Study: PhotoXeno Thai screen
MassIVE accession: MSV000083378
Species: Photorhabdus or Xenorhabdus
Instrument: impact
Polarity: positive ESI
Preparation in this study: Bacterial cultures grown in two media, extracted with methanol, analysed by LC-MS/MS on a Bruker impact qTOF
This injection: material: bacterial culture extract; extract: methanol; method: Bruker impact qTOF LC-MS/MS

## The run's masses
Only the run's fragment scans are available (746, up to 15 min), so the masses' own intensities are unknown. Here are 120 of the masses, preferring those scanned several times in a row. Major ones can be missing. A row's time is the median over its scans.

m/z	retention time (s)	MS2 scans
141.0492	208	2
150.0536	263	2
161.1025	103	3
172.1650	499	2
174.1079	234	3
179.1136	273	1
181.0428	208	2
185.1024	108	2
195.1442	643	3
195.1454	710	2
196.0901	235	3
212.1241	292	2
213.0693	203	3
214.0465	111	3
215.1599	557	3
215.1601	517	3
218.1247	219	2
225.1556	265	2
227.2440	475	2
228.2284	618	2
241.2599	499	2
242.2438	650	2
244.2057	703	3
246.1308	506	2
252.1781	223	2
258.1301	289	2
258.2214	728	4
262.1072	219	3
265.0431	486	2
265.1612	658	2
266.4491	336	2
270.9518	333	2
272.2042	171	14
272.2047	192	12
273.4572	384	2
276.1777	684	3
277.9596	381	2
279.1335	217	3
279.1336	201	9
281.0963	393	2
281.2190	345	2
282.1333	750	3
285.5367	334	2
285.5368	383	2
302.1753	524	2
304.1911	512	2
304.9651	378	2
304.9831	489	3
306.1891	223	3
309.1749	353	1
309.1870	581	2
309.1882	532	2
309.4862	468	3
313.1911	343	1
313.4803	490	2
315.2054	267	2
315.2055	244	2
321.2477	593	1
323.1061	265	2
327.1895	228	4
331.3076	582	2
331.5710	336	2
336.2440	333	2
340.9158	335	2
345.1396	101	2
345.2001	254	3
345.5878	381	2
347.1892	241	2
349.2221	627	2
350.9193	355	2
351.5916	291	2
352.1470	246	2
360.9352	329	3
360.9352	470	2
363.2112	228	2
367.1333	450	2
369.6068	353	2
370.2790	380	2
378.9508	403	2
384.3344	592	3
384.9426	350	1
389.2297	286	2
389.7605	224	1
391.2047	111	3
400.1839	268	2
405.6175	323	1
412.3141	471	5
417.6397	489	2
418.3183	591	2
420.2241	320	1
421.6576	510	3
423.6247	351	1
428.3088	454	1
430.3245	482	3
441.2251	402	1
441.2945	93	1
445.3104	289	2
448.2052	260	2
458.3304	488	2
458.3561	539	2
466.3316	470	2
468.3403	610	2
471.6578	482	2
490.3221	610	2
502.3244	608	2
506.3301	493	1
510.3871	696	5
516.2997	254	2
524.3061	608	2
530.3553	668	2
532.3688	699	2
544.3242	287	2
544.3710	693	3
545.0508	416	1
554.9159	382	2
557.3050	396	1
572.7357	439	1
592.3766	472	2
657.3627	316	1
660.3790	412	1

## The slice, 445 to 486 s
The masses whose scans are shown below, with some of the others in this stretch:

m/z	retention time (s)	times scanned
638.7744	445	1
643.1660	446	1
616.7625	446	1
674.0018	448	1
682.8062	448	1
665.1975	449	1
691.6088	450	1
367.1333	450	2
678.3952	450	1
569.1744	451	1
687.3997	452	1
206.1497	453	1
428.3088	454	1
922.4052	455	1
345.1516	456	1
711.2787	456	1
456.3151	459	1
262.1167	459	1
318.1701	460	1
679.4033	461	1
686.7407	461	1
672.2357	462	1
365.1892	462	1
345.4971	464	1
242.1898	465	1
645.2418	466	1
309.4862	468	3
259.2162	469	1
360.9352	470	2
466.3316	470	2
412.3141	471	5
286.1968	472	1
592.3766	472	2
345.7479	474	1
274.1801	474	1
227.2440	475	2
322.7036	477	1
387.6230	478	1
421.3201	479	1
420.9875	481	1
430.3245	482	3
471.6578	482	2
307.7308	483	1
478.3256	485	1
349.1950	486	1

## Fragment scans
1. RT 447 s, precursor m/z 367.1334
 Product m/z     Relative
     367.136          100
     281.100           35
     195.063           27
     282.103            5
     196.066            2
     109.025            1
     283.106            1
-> Composition C16H24NaO8+; not identified further.
Peak formulas, by exact mass: 109.025 = C4H6NaO2+ | 367.136 = precursor

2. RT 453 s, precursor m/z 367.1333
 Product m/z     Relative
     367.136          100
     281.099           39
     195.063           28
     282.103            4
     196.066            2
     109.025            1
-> Composition C16H24NaO8+; not identified further.

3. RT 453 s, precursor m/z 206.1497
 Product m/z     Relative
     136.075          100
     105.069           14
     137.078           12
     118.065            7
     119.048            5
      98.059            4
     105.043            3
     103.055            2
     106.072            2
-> Likely formula C13H19NO ([M+H]+, ion C13H20NO+).
Peak formulas, by exact mass: 98.059 = C5H8NO+ | 105.069 = C8H9+ | 118.065 = C8H8N+ (loss of C5H12O) | 119.048 = C8H7O+ (loss of C5H13N) | 136.075 = C8H10NO+ (loss of C5H10)

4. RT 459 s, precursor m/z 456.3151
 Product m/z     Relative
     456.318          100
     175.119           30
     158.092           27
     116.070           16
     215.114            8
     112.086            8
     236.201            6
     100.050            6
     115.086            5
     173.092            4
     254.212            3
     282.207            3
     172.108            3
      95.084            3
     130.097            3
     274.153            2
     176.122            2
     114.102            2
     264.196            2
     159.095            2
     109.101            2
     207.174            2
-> Low-mass fragments fit 116.070 C5H10NO2+, 115.086 C5H11N2O+. Candidate ion formulas, none certain: C22H42N5O5+ 0.35; C27H42N3O3+ 0.10. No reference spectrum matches.

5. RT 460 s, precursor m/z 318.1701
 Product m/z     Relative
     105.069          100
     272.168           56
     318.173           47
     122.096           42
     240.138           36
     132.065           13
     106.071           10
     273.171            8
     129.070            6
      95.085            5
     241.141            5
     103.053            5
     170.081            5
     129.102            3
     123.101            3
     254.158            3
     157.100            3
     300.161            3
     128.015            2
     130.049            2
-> Tentative composition C18H24NO4+.
Peak formulas, by exact mass: 95.085 = C7H11+ | 103.053 = C8H7+ | 105.069 = C8H9+ | 122.096 = C8H12N+ | 129.070 = C10H9+ | 132.065 = C5H10NO3+ | 170.081 = C8H12NO3+ | 240.138 = C16H18NO+ (loss of C2H6O3)

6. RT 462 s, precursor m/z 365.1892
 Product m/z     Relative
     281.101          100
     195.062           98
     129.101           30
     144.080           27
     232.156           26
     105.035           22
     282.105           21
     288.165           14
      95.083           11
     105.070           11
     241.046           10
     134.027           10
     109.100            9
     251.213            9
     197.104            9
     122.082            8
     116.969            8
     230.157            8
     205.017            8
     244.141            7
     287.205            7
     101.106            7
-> Low-mass fragments fit 101.106 C5H13N2+. No confident formula. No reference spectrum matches.

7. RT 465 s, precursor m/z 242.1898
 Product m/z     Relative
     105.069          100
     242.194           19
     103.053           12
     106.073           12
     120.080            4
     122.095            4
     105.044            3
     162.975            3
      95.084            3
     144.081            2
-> Tentative composition C17H24N+.
Peak formulas, by exact mass: 103.053 = C8H7+ | 105.069 = C8H9+ | 120.080 = C8H10N+ | 122.095 = C8H12N+

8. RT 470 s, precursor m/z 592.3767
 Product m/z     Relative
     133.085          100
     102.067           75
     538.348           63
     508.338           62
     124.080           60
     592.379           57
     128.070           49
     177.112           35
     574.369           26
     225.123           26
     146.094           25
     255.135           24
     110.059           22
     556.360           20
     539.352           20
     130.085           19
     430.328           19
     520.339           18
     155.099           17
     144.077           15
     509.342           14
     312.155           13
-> Losses from the precursor: H2O to 574.369, 2 H2O to 556.360, 3 H2O to 538.348, C6H10O5 to 430.328. No confident formula. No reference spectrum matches.

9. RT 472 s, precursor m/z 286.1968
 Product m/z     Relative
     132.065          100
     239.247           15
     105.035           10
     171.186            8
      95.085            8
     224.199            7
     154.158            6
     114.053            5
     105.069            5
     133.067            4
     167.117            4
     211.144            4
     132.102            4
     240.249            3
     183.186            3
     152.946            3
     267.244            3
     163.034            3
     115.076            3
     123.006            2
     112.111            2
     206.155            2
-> Low-mass fragments fit 171.186 C10H23N2+, 154.158 C10H20N+. Candidate ion formulas, none certain: C15H28NO4+ 0.19. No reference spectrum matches.

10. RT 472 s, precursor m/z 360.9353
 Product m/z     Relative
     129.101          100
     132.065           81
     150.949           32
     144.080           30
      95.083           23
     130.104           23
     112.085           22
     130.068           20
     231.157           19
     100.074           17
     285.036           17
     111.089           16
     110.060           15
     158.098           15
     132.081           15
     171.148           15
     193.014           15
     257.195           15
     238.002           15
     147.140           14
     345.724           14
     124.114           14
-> No confident formula. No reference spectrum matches.

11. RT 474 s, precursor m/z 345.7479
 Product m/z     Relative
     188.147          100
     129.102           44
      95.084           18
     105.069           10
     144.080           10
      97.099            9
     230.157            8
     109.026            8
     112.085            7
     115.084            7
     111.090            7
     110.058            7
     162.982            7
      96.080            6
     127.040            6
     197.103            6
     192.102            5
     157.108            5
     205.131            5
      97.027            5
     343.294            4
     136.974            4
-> Low-mass fragments fit 115.084 C5H11N2O+, 97.099 C7H13+. No confident formula. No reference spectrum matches.

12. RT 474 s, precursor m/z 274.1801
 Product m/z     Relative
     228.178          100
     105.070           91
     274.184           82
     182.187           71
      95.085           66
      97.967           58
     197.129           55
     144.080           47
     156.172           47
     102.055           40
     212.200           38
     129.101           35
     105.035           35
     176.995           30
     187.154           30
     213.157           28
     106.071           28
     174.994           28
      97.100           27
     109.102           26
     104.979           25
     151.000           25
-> Low-mass fragments fit 156.172 C10H22N+, 109.102 C8H13+, 102.055 C4H8NO2+, 97.100 C7H13+. Candidate ion formulas, none certain: C14H28NO2S+ 0.48. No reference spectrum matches.

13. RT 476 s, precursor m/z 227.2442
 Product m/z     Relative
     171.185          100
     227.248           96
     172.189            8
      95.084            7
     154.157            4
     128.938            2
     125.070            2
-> Likely formula C14H30N2 ([M+H]+, ion C14H31N2+).
Peak formulas, by exact mass: 95.084 = C7H11+ | 154.157 = C10H20N+ (loss of C4H11N) | 171.185 = C10H23N2+ (loss of C4H8) | 227.248 = precursor

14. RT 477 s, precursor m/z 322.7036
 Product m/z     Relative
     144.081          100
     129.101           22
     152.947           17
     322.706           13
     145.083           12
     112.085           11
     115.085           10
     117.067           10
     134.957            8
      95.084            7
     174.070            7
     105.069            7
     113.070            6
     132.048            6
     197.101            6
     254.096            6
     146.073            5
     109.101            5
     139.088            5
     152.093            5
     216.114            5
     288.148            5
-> Low-mass fragments fit 115.085 C5H11N2O+, 109.101 C8H13+. No confident formula. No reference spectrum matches.

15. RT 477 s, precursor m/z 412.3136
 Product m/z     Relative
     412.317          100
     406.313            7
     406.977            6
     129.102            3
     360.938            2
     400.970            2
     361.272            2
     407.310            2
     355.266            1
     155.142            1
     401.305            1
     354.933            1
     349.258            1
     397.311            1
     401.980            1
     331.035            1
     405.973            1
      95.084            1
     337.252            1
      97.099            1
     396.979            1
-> Composition C22H42N3O4+; not identified further. This ion alone may not settle the call.

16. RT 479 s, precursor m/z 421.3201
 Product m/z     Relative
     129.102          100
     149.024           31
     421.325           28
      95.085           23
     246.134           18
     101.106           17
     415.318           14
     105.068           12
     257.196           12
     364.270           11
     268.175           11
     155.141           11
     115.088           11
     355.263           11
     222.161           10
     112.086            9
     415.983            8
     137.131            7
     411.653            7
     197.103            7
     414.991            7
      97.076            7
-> Low-mass fragments fit 115.088 C5H11N2O+, 101.106 C5H13N2+, 97.076 C5H9N2+. No confident formula. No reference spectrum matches.

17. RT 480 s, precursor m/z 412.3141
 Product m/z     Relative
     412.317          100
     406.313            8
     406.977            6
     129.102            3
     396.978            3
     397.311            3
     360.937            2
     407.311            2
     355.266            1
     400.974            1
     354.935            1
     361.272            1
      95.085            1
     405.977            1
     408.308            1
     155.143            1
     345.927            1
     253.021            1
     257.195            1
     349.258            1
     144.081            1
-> Composition C22H42N3O4+; not identified further. This ion alone may not settle the call.

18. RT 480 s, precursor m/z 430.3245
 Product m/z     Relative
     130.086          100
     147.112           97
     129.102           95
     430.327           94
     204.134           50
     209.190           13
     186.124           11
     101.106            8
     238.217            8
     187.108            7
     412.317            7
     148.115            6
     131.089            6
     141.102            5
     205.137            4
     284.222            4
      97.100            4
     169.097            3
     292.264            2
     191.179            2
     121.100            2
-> Likely formula C22H43N3O5 ([M+H]+, ion C22H44N3O5+). Class: Polypeptides.
Peak formulas, by exact mass: 101.106 = C5H13N2+ | 130.086 = C6H12NO2+ | 141.102 = C7H13N2O+ | 147.112 = C6H15N2O2+ | 186.124 = C8H16N3O2+ | 187.108 = C8H15N2O3+ | 204.134 = C8H18N3O3+ | 209.190 = C14H25O+ | 238.217 = C15H28NO+ | 412.317 = C22H42N3O4+ (loss of H2O) | 430.327 = precursor
Candidates for C22H43N3O5 [M+H]+, with the chance of each: CCCCCCCCCCCC(O)CC(=O)NCC(=O)NC(CCCCN)C(=O)O (in silico), p=0.22 | other, p=0.78

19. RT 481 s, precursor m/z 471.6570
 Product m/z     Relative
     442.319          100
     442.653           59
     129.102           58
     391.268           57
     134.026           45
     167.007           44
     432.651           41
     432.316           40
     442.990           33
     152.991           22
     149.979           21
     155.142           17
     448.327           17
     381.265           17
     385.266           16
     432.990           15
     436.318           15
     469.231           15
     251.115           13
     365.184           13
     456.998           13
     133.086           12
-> No confident formula. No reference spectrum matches.

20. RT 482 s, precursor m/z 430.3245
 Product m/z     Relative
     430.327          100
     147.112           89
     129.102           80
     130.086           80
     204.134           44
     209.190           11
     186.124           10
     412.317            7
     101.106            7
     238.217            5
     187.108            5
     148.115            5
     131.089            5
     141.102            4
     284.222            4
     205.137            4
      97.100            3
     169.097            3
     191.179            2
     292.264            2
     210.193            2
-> Likely formula C22H43N3O5 ([M+H]+, ion C22H44N3O5+). Class: Polypeptides.
Peak formulas, by exact mass: 101.106 = C5H13N2+ | 130.086 = C6H12NO2+ | 141.102 = C7H13N2O+ | 147.112 = C6H15N2O2+ | 186.124 = C8H16N3O2+ | 187.108 = C8H15N2O3+ | 204.134 = C8H18N3O3+ | 209.190 = C14H25O+ | 238.217 = C15H28NO+ | 284.222 = C16H30NO3+ | 412.317 = C22H42N3O4+ (loss of H2O) | 430.327 = precursor
Candidates for C22H43N3O5 [M+H]+, with the chance of each: CCCCCCCCCCCC(O)CC(=O)NCC(=O)NC(CCCCN)C(=O)O (in silico), p=0.22 | other, p=0.78

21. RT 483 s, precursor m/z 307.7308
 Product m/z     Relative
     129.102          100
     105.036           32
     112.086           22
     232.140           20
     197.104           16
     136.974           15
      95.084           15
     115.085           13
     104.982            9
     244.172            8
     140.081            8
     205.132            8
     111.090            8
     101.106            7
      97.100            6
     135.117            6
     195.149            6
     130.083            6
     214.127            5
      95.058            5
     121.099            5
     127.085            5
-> Low-mass fragments fit 101.106 C5H13N2+, 97.100 C7H13+. No confident formula. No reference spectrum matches.

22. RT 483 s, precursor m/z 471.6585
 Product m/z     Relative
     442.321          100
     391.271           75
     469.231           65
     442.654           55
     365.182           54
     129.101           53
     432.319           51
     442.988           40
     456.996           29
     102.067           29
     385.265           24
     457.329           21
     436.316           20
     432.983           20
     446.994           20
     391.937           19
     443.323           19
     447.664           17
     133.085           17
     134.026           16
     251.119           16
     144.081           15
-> No confident formula. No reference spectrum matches.

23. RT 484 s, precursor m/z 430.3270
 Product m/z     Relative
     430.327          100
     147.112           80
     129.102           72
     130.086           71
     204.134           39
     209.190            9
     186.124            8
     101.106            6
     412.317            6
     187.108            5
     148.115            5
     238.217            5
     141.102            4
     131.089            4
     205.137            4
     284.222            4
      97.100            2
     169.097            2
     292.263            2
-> Likely formula C22H43N3O5 ([M+H]+, ion C22H44N3O5+). Class: Polypeptides.
Peak formulas, by exact mass: 101.106 = C5H13N2+ | 130.086 = C6H12NO2+ | 141.102 = C7H13N2O+ | 147.112 = C6H15N2O2+ | 187.108 = C8H15N2O3+ | 204.134 = C8H18N3O3+ | 209.190 = C14H25O+ | 238.217 = C15H28NO+ | 284.222 = C16H30NO3+ | 412.317 = C22H42N3O4+ (loss of H2O) | 430.327 = precursor
Candidates for C22H43N3O5 [M+H]+, with the chance of each: CCCCCCCCCCCC(O)CC(=O)NCC(=O)NC(CCCCN)C(=O)O (in silico), p=0.22 | other, p=0.78

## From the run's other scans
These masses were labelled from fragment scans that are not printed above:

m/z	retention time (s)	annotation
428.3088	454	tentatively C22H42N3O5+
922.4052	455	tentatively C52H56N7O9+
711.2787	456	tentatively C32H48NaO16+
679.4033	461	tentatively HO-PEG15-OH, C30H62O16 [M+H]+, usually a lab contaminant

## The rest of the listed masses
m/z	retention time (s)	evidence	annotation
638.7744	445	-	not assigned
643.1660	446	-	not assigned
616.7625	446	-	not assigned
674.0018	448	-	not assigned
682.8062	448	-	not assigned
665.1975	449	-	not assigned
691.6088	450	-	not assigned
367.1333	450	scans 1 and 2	C16H24NaO8+
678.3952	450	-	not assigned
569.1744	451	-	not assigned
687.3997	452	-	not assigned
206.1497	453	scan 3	probably C13H19NO [M+H]+
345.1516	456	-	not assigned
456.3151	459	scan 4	not assigned
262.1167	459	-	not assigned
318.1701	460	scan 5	tentatively C18H24NO4+
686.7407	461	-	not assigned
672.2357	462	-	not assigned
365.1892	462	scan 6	not assigned
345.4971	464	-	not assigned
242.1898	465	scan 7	tentatively C17H24N+
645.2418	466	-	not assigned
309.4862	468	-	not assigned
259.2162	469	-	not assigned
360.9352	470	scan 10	not assigned
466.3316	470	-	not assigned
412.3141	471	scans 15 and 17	probably C22H42N3O4+
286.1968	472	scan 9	not assigned
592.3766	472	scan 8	not assigned
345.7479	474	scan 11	not assigned
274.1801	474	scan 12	not assigned
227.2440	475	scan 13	probably C14H30N2 [M+H]+
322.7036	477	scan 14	not assigned
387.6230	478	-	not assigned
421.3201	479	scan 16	not assigned
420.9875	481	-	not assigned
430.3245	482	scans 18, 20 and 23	probably C22H43N3O5 [M+H]+
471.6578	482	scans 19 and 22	not assigned
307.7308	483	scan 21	not assigned
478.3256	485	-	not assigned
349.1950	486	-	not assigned